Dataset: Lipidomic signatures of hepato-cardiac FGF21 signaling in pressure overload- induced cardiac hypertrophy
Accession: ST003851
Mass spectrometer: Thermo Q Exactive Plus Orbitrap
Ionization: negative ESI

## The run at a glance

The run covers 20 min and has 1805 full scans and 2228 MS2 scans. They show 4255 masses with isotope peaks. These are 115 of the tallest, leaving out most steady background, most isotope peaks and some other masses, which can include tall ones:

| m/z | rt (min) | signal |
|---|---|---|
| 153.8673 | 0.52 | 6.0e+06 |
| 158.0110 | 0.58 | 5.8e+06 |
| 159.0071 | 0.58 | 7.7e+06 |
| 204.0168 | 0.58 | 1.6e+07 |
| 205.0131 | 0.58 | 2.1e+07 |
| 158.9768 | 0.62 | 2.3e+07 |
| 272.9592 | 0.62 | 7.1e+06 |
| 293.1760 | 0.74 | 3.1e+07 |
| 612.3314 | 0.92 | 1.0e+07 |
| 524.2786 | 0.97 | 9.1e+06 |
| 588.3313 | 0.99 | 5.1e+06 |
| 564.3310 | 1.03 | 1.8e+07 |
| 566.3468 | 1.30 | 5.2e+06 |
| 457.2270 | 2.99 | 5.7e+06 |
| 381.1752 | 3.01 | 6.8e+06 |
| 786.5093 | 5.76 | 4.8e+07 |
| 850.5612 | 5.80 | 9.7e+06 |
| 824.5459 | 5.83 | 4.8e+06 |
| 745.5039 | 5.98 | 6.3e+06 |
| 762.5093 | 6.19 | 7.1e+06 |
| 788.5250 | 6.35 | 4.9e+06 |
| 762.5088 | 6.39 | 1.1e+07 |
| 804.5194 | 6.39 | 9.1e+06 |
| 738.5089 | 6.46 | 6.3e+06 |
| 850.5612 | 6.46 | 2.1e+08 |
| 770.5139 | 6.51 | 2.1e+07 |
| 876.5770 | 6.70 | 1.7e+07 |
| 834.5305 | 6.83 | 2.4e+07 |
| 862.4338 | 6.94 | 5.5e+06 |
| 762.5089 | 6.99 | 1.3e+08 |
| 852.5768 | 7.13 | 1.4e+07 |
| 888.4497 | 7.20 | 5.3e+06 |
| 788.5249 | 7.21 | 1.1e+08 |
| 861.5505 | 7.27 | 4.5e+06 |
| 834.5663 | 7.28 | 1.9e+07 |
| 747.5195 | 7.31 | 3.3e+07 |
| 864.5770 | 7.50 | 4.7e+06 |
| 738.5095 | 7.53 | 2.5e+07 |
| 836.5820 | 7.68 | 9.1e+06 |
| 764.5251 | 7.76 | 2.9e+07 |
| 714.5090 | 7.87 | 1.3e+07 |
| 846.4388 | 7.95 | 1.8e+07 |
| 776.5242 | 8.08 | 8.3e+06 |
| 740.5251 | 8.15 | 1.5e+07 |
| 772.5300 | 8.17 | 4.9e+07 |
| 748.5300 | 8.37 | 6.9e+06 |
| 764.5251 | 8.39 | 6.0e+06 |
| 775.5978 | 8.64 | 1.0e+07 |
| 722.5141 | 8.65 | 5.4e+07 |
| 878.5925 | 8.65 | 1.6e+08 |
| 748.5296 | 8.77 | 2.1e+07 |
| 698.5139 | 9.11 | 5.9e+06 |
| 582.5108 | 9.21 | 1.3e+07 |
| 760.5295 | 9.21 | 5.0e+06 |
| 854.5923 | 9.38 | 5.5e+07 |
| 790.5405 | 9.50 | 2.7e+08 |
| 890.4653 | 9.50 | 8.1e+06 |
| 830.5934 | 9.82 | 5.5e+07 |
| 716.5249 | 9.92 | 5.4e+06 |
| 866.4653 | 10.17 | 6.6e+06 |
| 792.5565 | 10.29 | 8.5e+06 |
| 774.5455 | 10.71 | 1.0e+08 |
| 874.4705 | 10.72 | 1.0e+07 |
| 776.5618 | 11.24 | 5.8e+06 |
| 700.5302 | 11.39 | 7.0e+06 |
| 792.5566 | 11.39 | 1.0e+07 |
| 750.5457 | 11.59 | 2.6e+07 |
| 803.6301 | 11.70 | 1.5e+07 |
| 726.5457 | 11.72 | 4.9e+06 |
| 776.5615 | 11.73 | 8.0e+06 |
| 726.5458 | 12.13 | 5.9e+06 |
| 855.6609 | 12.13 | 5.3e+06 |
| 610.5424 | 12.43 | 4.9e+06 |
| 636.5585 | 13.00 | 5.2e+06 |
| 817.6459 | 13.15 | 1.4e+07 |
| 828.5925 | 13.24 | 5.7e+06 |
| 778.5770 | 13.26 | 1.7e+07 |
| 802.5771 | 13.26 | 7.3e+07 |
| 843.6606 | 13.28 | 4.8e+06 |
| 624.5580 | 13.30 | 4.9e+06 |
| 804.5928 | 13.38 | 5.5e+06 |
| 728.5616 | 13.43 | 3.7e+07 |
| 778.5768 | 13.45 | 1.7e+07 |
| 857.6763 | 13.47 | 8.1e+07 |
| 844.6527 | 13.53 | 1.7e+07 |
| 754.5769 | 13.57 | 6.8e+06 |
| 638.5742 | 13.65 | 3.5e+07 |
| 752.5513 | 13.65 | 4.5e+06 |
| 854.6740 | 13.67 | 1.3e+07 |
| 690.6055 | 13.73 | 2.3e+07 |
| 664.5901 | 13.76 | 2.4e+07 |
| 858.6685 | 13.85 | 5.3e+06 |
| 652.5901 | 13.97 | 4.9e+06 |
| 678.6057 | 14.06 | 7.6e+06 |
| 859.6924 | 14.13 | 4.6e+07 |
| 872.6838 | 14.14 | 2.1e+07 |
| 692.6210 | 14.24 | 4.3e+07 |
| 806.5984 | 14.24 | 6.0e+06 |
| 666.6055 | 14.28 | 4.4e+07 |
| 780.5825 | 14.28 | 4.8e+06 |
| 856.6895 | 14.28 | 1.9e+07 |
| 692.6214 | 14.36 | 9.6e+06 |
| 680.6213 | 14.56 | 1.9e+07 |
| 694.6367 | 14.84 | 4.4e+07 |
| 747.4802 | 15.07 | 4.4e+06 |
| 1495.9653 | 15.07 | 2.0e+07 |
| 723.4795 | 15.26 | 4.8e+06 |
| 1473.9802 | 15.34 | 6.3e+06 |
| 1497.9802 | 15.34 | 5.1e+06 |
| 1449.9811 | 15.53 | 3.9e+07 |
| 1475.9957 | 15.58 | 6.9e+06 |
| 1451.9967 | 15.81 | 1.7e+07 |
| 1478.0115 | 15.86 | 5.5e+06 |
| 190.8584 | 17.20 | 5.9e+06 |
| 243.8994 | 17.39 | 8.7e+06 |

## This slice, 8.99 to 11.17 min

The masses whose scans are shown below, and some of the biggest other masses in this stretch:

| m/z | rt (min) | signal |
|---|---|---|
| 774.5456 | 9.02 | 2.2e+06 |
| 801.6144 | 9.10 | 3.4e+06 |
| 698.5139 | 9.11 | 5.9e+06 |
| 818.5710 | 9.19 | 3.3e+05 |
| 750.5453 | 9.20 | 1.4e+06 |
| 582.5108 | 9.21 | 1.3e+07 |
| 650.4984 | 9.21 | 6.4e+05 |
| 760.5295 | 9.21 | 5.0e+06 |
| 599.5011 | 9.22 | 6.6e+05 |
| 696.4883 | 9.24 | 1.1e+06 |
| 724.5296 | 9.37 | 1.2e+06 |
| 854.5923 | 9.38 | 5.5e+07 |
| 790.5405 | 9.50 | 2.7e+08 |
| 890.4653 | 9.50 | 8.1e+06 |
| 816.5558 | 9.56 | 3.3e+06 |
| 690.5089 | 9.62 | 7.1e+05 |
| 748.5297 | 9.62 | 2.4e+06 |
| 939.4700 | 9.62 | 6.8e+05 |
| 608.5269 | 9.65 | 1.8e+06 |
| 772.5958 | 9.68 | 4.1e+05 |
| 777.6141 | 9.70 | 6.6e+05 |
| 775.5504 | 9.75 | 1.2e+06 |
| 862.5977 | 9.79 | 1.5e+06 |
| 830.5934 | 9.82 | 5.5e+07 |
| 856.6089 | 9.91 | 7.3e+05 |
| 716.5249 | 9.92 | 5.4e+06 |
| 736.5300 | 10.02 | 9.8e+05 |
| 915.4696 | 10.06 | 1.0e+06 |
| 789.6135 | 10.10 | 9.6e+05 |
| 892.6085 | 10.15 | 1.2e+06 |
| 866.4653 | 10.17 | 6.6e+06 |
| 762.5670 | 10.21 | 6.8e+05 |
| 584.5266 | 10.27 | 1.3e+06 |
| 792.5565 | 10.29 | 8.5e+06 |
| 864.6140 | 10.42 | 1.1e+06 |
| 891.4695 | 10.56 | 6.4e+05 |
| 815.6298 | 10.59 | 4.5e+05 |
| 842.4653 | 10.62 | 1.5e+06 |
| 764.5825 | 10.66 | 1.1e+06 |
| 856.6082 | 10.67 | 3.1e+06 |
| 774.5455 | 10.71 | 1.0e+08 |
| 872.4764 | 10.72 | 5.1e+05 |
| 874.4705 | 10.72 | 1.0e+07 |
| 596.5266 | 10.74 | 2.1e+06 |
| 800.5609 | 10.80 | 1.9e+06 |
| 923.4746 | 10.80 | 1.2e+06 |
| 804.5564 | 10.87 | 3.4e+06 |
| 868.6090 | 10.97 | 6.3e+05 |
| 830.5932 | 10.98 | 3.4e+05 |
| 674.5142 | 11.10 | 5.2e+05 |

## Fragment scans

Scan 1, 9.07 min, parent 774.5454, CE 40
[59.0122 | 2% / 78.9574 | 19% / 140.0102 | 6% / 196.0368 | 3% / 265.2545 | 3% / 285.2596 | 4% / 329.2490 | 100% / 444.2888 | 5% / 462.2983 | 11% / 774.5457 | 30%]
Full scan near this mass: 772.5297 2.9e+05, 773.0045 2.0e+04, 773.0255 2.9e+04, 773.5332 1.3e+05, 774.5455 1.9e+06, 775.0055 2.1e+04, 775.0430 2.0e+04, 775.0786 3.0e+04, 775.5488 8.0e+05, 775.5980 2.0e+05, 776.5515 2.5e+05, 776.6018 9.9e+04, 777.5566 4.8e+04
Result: Ion C45H77NO7P-, likely [M-H]- of C45H78NO7P; structure open. (p = 1.00). Class: Glycerophospholipids.
Peak formulas, by exact mass:
- 774.5457 = C45H77NO7P- (precursor)
- 462.2983 = C23H45NO6P-
- 444.2888 = C23H43NO5P-
- 329.2490 = C22H33O2-

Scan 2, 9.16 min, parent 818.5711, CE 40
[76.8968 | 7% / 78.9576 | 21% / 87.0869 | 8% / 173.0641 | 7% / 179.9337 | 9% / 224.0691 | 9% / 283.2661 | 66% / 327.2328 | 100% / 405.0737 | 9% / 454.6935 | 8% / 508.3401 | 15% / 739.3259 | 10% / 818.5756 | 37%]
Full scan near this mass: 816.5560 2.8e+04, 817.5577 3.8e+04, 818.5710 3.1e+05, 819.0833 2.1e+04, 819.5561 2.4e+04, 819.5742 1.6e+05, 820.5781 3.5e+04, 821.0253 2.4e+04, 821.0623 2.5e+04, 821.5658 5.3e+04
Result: Ion C47H81NO8P-, likely [M-H]- of C47H82NO8P; structure open. (p = 0.96).
Peak formulas, by exact mass:
- 818.5756 = C47H81NO8P- (precursor)
- 508.3401 = C25H51NO7P-
- 327.2328 = C22H31O2-
- 224.0691 = C7H15NO5P-

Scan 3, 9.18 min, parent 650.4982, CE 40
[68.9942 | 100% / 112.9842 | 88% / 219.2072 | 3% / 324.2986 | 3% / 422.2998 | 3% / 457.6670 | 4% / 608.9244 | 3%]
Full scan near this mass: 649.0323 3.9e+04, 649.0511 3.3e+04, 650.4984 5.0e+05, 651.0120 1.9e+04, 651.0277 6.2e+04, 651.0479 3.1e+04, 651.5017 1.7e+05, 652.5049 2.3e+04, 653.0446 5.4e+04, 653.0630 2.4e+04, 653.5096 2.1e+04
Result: Tentative composition C36H69NNaO7-. Another ion of the same compound would help confirm this. Some main peaks are unassigned, so the spectrum may be mixed.

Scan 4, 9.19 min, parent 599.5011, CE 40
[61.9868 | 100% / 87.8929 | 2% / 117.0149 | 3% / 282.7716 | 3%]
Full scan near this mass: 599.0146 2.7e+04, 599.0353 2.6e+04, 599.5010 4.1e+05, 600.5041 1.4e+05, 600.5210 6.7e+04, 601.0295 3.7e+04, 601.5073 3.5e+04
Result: Likely inorganic or metal-containing ion. (p = 0.65)

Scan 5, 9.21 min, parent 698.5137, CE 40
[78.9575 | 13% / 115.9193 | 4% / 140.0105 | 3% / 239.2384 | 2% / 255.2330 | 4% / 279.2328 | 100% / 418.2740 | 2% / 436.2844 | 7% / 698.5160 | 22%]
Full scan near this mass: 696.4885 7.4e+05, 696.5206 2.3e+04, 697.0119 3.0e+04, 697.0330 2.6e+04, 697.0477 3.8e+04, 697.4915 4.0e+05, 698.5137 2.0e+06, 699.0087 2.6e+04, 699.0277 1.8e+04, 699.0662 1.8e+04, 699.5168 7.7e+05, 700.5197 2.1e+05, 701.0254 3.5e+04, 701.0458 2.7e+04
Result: Ion C39H73NO7P-, likely [M-H]- of C39H74NO7P; structure open. (p = 1.00). Class: Glycerophospholipids.
Peak formulas, by exact mass:
- 698.5160 = C39H73NO7P- (precursor)
- 279.2328 = C18H31O2-
- 255.2330 = C16H31O2-

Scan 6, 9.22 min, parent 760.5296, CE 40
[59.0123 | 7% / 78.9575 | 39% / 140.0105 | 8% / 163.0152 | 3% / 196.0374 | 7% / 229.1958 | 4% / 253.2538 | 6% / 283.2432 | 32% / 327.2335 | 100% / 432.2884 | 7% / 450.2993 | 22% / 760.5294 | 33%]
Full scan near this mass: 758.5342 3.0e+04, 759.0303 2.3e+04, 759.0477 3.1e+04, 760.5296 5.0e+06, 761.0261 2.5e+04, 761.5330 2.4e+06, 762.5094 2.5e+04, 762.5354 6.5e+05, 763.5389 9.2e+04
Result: Ion C44H75NO7P-, likely [M-H]- of C44H76NO7P; structure open. (p = 0.99). Class: Glycerophospholipids.
Peak formulas, by exact mass:
- 760.5294 = C44H75NO7P- (precursor)
- 450.2993 = C22H45NO6P-
- 432.2884 = C22H43NO5P-
- 327.2335 = C22H31O2-
- 283.2432 = C21H31-
- 253.2538 = C17H33O-
- 196.0374 = C5H11NO5P-

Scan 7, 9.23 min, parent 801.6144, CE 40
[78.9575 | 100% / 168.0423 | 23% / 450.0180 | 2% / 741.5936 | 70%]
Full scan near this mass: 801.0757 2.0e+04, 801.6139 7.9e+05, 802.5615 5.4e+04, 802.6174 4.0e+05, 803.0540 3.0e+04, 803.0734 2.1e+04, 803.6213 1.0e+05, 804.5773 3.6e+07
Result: SM 38:2;O2, C43H85N2O6P, [M+HCOO]-; sphingomyelin by its class-specific fragments.
Peak formulas, by exact mass:
- 168.0423 = C4H11NO4P-

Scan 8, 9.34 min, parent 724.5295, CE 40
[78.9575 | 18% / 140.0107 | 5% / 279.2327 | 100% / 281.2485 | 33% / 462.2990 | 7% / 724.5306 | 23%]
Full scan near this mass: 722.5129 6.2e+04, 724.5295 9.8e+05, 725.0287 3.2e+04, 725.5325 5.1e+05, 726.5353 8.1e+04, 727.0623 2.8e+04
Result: Ion C41H75NO7P-, likely [M-H]- of C41H76NO7P; structure open. (p = 0.98). Class: Glycerophospholipids.
Peak formulas, by exact mass:
- 724.5306 = C41H75NO7P- (precursor)
- 462.2990 = C23H45NO6P-
- 281.2485 = C18H33O2-
- 279.2327 = C18H31O2-
- 140.0107 = C2H7NO4P-

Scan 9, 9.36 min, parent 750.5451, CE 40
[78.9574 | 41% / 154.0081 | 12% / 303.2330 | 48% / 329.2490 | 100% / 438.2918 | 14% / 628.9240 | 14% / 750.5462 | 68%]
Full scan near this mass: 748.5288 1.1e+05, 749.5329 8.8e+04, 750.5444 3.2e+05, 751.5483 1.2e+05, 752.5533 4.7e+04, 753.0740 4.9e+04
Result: [M-H]- of PE O-38:5, C43H78NO7P. (p = 0.94).
Peak formulas, by exact mass:
- 750.5462 = C43H77NO7P- (precursor)
- 329.2490 = C22H33O2-
- 303.2330 = C20H31O2-

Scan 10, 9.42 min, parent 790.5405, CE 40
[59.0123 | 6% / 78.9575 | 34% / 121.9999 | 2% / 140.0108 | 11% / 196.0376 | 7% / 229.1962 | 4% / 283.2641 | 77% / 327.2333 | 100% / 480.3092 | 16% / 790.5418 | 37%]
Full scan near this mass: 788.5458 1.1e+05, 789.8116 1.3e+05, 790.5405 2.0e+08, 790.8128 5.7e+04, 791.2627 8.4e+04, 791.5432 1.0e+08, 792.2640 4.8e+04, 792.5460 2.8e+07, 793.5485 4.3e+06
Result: The fragments point to phosphatidylethanolamine: PE 18:0_22:6, C45H78NO8P, [M-H]-.
Peak formulas, by exact mass:
- 790.5418 = C45H77NO8P- (precursor)
- 480.3092 = C23H47NO7P-
- 327.2333 = C22H31O2-
- 283.2641 = C18H35O2-
- 229.1962 = C17H25-
- 196.0376 = C5H11NO5P-
- 140.0108 = C2H7NO4P-

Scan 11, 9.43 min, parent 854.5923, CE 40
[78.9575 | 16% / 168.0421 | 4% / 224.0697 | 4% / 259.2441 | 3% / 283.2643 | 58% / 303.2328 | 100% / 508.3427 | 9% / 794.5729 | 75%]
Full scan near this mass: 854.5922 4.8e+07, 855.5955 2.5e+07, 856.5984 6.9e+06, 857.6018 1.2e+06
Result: Lipid: PC 18:0_20:4 (C46H84NO8P, [M+HCOO]-). Double-bond positions are not determined.
Peak formulas, by exact mass:
- 303.2328 = C20H31O2-
- 283.2643 = C18H35O2-
- 224.0697 = C7H15NO5P-
- 168.0421 = C4H11NO4P-

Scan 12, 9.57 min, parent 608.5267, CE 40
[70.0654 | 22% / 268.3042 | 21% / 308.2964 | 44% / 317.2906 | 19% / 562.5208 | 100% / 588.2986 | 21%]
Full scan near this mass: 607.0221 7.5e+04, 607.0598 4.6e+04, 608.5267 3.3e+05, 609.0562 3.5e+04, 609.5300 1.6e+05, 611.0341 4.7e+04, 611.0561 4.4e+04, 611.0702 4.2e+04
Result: The ion is C37H70NO5-. (p = 0.97).
Peak formulas, by exact mass:
- 562.5208 = C36H68NO3-
- 308.2964 = C20H38NO-
- 70.0654 = C4H8N-

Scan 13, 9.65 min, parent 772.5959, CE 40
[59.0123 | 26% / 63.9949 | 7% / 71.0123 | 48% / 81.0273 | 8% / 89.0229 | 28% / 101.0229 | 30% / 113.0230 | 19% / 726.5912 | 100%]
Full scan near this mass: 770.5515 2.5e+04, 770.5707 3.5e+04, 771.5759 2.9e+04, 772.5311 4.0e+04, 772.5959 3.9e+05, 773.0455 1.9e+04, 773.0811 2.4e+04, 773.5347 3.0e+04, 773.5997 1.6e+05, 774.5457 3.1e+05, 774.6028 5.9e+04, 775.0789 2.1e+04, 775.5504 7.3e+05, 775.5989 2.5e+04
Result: Tentative composition C43H82NO10-. Some main peaks are unassigned, so the spectrum may be mixed.

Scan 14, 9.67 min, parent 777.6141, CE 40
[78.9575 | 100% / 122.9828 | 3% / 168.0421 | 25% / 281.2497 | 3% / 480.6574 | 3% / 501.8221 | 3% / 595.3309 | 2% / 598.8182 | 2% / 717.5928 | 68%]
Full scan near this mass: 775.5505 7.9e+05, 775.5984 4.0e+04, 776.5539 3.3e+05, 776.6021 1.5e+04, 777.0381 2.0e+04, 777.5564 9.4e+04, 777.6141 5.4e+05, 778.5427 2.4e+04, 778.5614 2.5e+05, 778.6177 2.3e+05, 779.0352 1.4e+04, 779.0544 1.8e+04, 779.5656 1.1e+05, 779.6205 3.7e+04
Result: [M+HCOO]- of SM 36:0;O2, C41H85N2O6P (rule-based lipid annotation).
Peak formulas, by exact mass:
- 717.5928 = C40H82N2O6P-
- 168.0421 = C4H11NO4P-

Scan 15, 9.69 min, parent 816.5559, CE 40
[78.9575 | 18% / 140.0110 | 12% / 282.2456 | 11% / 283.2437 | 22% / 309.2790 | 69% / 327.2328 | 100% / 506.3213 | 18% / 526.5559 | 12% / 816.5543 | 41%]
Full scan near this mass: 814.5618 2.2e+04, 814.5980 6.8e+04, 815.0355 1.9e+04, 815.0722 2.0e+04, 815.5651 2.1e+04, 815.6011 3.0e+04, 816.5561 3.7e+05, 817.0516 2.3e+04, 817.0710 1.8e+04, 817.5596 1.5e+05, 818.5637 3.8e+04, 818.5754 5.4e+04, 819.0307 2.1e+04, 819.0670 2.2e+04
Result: The fragments point to phosphatidylethanolamine: PE 20:1_22:6, C47H80NO8P, [M-H]-.
Peak formulas, by exact mass:
- 816.5543 = C47H79NO8P- (precursor)
- 526.5559 = C34H72NO2-
- 327.2328 = C22H31O2-
- 309.2790 = C20H37O2-
- 283.2437 = C21H31-
- 140.0110 = C2H7NO4P-

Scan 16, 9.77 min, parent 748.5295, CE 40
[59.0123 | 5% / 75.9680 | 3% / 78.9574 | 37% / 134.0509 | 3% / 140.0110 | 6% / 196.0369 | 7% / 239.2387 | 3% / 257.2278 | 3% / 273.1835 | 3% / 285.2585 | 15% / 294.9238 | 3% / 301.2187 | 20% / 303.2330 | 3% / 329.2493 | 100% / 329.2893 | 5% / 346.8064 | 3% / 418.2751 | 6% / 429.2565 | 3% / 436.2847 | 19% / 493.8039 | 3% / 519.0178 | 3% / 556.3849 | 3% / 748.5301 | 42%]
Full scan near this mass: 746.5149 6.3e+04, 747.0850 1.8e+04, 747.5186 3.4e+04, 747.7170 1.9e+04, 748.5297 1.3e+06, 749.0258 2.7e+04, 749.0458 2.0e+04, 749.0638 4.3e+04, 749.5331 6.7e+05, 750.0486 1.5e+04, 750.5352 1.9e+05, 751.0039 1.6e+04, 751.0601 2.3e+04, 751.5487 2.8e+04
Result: Ion C43H75NO7P-, likely [M-H]- of C43H76NO7P; structure open. (p = 0.99). Class: Glycerophospholipids.
Peak formulas, by exact mass:
- 748.5301 = C43H75NO7P- (precursor)
- 329.2493 = C22H33O2-
- 285.2585 = C21H33-
- 196.0369 = C5H11NO5P-
- 140.0110 = C2H7NO4P-

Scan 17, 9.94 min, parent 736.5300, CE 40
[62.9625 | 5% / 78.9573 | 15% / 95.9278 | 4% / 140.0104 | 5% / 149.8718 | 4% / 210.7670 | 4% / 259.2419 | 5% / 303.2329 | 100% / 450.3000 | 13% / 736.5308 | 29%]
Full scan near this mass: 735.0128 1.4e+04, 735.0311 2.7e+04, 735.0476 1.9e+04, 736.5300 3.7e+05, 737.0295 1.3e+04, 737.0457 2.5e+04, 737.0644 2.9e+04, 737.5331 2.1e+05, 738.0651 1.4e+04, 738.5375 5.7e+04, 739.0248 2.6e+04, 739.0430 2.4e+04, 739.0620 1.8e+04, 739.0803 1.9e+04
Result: Ion C42H75NO7P-, likely [M-H]- of C42H76NO7P; structure open. (p = 0.98). Class: Glycerophospholipids.
Peak formulas, by exact mass:
- 736.5308 = C42H75NO7P- (precursor)
- 450.3000 = C22H45NO6P-
- 303.2329 = C20H31O2-
- 259.2419 = C19H31-

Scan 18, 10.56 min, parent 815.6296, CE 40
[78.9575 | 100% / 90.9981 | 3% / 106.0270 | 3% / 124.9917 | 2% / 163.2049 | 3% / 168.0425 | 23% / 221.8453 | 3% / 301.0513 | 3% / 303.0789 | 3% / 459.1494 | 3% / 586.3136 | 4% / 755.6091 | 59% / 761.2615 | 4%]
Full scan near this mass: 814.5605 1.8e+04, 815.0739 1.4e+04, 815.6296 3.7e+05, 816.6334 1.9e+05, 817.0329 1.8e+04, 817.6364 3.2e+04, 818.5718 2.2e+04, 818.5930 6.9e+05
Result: SM 39:2;O2, C44H87N2O6P, [M+HCOO]-; sphingomyelin by its class-specific fragments.
Peak formulas, by exact mass:
- 168.0425 = C4H11NO4P-

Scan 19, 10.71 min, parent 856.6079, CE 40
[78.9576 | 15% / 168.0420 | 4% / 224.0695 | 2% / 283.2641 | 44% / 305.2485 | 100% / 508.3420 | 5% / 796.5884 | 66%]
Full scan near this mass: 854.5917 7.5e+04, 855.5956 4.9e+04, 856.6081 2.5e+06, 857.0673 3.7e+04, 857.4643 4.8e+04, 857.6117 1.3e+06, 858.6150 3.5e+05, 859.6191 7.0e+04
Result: The fragments point to phosphatidylcholine: PC 18:0_20:3, C46H86NO8P, [M+HCOO]-.
Peak formulas, by exact mass:
- 508.3420 = C25H51NO7P-
- 305.2485 = C20H33O2-
- 283.2641 = C18H35O2-

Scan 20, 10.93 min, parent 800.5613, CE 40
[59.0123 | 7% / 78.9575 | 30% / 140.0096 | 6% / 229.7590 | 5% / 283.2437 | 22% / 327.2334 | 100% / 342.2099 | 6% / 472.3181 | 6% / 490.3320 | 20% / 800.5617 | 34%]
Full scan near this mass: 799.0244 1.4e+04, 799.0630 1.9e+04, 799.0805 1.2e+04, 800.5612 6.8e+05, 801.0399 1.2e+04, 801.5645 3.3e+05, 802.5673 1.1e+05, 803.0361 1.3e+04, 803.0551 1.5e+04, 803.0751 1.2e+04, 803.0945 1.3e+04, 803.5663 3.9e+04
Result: Ion C47H79NO7P-, likely [M-H]- of C47H80NO7P; structure open. (p = 0.97). Class: Glycerophospholipids.
Peak formulas, by exact mass:
- 800.5617 = C47H79NO7P- (precursor)
- 490.3320 = C32H44NO3-
- 472.3181 = C25H47NO5P-
- 327.2334 = C22H31O2-
- 283.2437 = C21H31-

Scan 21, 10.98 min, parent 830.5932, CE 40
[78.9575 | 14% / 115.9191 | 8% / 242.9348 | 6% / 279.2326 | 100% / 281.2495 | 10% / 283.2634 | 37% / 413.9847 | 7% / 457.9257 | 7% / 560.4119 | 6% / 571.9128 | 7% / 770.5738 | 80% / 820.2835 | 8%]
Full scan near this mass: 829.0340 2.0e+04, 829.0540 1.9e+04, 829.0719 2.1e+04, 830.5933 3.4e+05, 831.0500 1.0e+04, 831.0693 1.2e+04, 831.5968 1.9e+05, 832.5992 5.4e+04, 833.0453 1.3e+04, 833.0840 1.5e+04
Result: PC 18:0_18:2, C44H84NO8P, [M+HCOO]-; phosphatidylcholine by its class-specific fragments.
Peak formulas, by exact mass:
- 283.2634 = C18H35O2-
- 279.2326 = C18H31O2-

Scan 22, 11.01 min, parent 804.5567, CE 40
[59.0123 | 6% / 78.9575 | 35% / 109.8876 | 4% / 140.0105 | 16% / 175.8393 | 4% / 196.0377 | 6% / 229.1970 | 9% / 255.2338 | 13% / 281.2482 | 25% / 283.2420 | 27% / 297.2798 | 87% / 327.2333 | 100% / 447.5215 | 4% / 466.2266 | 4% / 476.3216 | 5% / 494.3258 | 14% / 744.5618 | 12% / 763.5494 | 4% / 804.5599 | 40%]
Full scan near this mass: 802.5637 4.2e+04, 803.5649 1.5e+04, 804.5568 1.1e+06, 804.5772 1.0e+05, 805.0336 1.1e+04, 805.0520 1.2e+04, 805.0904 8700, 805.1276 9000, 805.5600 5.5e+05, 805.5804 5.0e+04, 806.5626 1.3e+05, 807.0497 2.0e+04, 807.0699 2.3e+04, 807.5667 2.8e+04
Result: Fragments are those of a phosphatidylethanolamine. Mass fits PE 19:0_22:6, C46H80NO8P, as [M-H]-.
Peak formulas, by exact mass:
- 804.5599 = C46H79NO8P- (precursor)
- 327.2333 = C22H31O2-
- 297.2798 = C19H37O2-
- 283.2420 = C21H31-
- 281.2482 = C18H33O2-
- 196.0377 = C5H11NO5P-
- 140.0105 = C6H4O4-•

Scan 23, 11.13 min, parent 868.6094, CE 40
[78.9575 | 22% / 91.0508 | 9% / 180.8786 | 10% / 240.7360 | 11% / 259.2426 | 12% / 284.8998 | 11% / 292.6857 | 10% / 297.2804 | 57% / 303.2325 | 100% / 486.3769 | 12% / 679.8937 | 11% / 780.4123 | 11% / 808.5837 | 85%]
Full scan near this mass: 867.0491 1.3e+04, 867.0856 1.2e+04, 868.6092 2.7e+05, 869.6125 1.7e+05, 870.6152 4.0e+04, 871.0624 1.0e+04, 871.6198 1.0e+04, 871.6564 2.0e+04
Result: [M+HCOO]- of PC 19:0_20:4, C47H86NO8P (rule-based lipid annotation). Chain lengths come from the fragments; sn-positions and double-bond positions are open.
Peak formulas, by exact mass:
- 808.5837 = C46H83NO8P-
- 303.2325 = C20H31O2-
- 297.2804 = C19H37O2-
- 259.2426 = C19H31-

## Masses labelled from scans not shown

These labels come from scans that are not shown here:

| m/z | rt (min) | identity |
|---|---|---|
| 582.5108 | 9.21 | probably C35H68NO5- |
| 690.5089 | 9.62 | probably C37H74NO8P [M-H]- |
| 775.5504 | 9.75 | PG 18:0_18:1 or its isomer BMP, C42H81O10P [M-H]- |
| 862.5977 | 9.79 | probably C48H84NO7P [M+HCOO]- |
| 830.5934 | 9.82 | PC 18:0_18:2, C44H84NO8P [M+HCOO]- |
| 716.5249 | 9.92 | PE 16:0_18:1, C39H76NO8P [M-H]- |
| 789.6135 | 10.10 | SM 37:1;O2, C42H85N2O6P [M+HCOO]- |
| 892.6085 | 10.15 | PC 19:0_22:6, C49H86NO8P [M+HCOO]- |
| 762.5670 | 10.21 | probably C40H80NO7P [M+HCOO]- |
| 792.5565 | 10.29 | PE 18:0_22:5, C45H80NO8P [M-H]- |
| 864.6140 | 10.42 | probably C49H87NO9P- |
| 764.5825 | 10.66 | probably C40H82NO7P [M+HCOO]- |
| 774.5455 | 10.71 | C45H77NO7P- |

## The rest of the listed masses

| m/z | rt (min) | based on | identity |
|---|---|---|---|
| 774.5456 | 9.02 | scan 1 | probably C45H78NO7P [M-H]- |
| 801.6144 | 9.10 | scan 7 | SM 38:2;O2, C43H85N2O6P [M+HCOO]- |
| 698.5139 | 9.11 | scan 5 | probably C39H74NO7P [M-H]- |
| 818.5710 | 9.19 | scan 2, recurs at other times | probably C47H82NO8P [M-H]- (perhaps background, or a peak's tail) |
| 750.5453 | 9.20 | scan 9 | PE O-38:5, C43H78NO7P [M-H]- |
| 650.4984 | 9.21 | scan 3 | tentatively C36H69NNaO7- (the spectrum may be mixed) |
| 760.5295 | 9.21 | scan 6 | probably C44H76NO7P [M-H]- |
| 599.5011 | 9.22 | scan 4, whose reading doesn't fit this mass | unassigned |
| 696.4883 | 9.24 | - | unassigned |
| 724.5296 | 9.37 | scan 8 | probably C41H76NO7P [M-H]- |
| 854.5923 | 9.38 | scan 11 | PC 18:0_20:4, C46H84NO8P [M+HCOO]- |
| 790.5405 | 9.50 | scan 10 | PE 18:0_22:6, C45H78NO8P [M-H]- |
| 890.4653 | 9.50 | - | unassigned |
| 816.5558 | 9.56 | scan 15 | PE 20:1_22:6, C47H80NO8P [M-H]- |
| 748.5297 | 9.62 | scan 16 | probably C43H76NO7P [M-H]- |
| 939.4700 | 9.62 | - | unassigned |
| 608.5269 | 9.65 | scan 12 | C37H70NO5- |
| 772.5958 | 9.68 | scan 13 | tentatively C43H82NO10- (the spectrum may be mixed) |
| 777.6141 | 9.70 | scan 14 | SM 36:0;O2, C41H85N2O6P [M+HCOO]- |
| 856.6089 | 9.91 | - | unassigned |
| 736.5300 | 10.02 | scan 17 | probably C42H76NO7P [M-H]- |
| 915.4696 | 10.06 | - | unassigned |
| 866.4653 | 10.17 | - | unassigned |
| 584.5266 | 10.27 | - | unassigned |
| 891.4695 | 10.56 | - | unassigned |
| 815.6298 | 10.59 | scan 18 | SM 39:2;O2, C44H87N2O6P [M+HCOO]- |
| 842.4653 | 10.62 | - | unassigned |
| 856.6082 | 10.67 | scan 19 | PC 18:0_20:3, C46H86NO8P [M+HCOO]- |
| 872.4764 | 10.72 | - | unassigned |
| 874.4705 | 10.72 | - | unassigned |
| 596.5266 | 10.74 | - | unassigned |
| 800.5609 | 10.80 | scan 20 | probably C47H80NO7P [M-H]- |
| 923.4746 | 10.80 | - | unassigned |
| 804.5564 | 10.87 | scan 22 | PE 19:0_22:6, C46H80NO8P [M-H]- |
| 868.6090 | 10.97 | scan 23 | PC 19:0_20:4, C47H86NO8P [M+HCOO]- |
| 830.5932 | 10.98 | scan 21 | PC 18:0_18:2, C44H84NO8P [M+HCOO]- |
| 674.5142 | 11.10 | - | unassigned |